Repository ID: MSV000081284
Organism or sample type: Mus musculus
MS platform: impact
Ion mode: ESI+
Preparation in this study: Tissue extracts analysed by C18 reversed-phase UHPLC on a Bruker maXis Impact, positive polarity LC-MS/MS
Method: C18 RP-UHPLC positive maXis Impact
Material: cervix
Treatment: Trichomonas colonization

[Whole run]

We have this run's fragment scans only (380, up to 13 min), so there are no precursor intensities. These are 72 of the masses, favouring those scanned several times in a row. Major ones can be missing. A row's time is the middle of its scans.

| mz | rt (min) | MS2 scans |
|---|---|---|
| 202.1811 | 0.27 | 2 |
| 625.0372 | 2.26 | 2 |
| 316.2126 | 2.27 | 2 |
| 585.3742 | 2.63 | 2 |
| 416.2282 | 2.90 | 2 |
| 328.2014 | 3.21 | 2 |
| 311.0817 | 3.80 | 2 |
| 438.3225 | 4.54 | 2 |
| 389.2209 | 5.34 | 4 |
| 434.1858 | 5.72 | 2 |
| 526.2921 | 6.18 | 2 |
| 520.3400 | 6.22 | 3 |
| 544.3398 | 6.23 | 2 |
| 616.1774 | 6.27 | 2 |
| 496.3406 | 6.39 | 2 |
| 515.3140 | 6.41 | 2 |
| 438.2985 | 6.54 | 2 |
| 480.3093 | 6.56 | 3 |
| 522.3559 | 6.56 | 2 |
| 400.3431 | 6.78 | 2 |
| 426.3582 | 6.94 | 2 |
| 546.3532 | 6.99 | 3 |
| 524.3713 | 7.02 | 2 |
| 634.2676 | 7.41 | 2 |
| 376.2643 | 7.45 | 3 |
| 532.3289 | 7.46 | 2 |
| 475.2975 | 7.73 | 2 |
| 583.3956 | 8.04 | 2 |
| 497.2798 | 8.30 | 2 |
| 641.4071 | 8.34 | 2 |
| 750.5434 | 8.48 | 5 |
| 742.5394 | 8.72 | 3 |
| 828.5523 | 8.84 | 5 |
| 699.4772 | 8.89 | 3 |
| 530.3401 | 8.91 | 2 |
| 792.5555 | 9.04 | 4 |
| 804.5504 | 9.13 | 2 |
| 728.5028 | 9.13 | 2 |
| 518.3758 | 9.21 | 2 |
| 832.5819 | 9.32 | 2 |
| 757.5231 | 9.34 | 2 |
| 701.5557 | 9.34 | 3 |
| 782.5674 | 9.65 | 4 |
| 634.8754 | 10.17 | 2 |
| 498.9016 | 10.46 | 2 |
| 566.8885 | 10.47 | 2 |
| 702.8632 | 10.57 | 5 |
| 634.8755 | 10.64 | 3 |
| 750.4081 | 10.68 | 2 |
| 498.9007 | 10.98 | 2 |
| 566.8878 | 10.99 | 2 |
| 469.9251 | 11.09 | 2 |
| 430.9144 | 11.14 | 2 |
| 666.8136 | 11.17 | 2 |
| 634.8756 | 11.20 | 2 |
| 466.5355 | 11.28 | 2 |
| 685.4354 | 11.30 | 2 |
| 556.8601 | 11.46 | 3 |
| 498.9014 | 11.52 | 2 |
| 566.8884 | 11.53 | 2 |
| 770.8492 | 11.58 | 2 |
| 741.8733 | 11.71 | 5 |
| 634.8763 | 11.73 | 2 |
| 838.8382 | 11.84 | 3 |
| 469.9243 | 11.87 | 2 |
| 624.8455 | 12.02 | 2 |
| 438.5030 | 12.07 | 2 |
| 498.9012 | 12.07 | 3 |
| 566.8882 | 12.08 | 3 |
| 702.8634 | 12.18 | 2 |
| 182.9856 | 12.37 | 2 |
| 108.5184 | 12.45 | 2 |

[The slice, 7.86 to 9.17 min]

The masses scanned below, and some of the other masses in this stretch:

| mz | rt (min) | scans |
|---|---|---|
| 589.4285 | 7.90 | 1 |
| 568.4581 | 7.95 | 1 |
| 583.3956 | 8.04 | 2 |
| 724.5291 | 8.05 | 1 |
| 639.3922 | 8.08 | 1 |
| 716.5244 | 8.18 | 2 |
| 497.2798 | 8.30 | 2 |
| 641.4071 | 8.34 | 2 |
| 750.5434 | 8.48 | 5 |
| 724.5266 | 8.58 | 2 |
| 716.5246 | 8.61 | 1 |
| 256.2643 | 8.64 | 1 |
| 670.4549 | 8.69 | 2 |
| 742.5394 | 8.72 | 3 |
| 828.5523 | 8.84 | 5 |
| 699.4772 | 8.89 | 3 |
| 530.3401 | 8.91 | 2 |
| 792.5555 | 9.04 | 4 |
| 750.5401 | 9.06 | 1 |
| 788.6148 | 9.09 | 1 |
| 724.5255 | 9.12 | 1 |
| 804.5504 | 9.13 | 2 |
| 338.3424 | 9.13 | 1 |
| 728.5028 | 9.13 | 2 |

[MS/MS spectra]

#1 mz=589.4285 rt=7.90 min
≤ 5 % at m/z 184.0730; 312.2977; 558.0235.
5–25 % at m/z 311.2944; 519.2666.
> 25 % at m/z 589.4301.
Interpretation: Best ion formula, uncertain: C32H61O9+. A better scan would help confirm this.

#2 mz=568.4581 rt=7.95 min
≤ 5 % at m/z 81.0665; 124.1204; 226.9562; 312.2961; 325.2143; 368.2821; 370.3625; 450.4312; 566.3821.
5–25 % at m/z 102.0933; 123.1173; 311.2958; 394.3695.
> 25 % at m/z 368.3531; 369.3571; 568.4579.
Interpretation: C33H62NO6+; most likely C33H61NO6 as [M+H]+. No structure assigned.
Peaks:
- 568.4579 C33H62NO6+ precursor
- 394.3695 C25H48NO2+
- 368.3531 C23H46NO2+
- 311.2958 C20H39O2+
- 123.1173 C9H15+
Structure candidates for C33H61NO6 [M+H]+, most likely first:
- CCCCCCCCCCCCCCCCCC(=O)OCCN1C(C)(C)CC(OC(=O)CCC(=O)O)CC1(C)C (in silico): 21%
- something else: 79%

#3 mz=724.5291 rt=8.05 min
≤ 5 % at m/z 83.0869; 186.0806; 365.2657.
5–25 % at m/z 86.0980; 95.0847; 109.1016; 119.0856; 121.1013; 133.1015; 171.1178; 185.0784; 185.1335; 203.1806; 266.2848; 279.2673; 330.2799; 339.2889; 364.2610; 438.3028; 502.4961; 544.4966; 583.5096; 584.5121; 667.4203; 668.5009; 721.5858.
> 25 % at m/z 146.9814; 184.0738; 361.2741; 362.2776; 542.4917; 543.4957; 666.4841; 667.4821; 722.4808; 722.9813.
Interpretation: Ion formula C41H75NO7P+; adduct and structure open.

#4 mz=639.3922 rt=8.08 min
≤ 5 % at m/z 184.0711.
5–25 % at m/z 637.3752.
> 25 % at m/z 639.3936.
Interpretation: Best ion formula, uncertain: C36H56NaO8+. A better scan would help confirm this.

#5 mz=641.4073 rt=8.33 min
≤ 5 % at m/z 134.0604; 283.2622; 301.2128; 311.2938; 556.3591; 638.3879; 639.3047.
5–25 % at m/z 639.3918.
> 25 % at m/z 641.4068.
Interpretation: Best ion formula, uncertain: C36H58NaO8+. A better scan would help confirm this.

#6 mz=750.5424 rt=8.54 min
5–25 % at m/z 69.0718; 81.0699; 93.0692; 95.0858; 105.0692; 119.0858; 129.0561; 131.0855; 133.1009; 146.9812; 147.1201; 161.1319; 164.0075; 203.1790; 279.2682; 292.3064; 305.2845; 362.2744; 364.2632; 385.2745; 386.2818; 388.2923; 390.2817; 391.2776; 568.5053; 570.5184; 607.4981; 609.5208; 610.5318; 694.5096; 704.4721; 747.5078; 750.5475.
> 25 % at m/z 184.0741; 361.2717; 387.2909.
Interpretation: Ion formula C43H77NO7P+; adduct and structure open. Class: Glycerophospholipids.
Peaks:
- 750.5475 C43H77NO7P+ precursor
- 610.5318 C37H73NO3P+
- 390.2817 C27H36NO+
- 387.2909 C25H39O3+
- 386.2818 C21H41NO3P+
- 305.2845 C21H37O+
- 279.2682 C19H35O+
- 184.0741 C5H15NO4P+
- 133.1009 C10H13+
- 131.0855 C10H11+
- 129.0561 C6H9O3+
- 119.0858 C9H11+
- 95.0858 C7H11+
- 81.0699 C6H9+

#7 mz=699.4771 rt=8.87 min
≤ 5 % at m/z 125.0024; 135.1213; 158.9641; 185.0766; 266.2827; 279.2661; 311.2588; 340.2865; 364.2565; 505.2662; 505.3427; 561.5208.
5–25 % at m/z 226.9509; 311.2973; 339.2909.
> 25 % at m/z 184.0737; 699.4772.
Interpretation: Best ion formula, uncertain: C37H68N2O8P+.
Peaks:
- 699.4772 C37H68N2O8P+ precursor
- 339.2909 C21H39O3+
- 311.2973 C20H39O2+
- 184.0737 C5H15NO4P+

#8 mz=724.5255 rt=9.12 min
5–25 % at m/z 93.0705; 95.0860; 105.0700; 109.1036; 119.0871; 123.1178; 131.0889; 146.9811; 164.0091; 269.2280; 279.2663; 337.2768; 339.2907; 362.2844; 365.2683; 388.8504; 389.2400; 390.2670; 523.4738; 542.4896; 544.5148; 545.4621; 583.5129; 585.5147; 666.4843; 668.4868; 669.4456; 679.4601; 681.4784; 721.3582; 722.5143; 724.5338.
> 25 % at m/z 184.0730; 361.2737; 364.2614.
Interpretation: Best ion formula, uncertain: C41H75NO7P+. Class: Glycerophospholipids.
Peaks:
- 724.5338 C41H75NO7P+ precursor
- 681.4784 C38H68NO7P+•
- 583.5129 C39H67O3+
- 523.4738 C33H63O4+
- 390.2670 C23H36NO4+
- 365.2683 C22H37O4+
- 364.2614 C18H39NO4P+
- 361.2737 C23H37O3+
- 339.2907 C21H39O3+
- 337.2768 C21H37O3+
- 269.2280 C20H29+
- 123.1178 C9H15+
- 119.0871 C9H11+
- 105.0700 C8H9+
- 95.0860 C7H11+
- 93.0705 C7H9+

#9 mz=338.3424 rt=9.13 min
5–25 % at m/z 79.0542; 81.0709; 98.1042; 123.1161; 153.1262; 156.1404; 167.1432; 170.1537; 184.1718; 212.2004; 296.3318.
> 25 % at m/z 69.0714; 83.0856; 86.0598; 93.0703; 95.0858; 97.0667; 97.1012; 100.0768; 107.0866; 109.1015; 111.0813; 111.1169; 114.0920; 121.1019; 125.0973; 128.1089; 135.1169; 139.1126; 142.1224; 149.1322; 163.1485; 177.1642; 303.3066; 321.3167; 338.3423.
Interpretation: C22H44NO+; most likely C22H43NO as [M+H]+. No structure assigned. Class: Fatty Acyls.
Peaks:
- 338.3423 C22H44NO+ precursor
- 321.3167 C22H41O+ loss of NH3
- 303.3066 C22H39+ loss of H2O + NH3
- 296.3318 C20H42N+ loss of C2H2O
- 177.1642 C13H21+
- 170.1537 C10H20NO+
- 167.1432 C11H19O+
- 163.1485 C12H19+
- 149.1322 C11H17+
- 142.1224 C8H16NO+
- 139.1126 C9H15O+
- 135.1169 C10H15+
- 125.0973 C8H13O+
- 121.1019 C9H13+
- 114.0920 C6H12NO+
- 111.1169 C8H15+
- 111.0813 C7H11O+
- 109.1015 C8H13+
- 107.0866 C8H11+
- 100.0768 C5H10NO+
- 97.1012 C7H13+
- 95.0858 C7H11+
- 93.0703 C7H9+
- 86.0598 C4H8NO+
- 83.0856 C6H11+
- 81.0709 C6H9+
- 79.0542 C6H7+

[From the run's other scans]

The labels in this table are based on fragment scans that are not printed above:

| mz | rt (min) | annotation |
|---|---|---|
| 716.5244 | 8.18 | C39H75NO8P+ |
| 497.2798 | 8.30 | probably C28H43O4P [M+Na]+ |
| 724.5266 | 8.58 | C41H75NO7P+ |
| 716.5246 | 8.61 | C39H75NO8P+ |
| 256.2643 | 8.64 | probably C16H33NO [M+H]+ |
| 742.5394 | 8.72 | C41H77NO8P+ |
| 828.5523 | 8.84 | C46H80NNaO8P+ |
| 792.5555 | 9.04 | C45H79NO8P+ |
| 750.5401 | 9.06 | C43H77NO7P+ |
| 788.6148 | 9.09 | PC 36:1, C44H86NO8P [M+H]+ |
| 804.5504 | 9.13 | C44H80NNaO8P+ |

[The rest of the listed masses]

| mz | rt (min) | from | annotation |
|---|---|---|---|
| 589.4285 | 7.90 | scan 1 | tentatively C32H61O9+ |
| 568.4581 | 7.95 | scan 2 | probably C33H61NO6 [M+H]+ |
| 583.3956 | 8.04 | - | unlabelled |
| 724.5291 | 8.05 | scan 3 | probably C41H75NO7P+ |
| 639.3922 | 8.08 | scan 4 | tentatively C36H56NaO8+ |
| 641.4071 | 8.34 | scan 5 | tentatively C36H58NaO8+ |
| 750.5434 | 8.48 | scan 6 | C43H77NO7P+ |
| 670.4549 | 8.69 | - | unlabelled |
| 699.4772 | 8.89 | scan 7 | tentatively C37H68N2O8P+ |
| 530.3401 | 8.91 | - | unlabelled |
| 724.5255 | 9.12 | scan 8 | tentatively C41H75NO7P+ |
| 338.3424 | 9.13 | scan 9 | probably C22H43NO [M+H]+ |
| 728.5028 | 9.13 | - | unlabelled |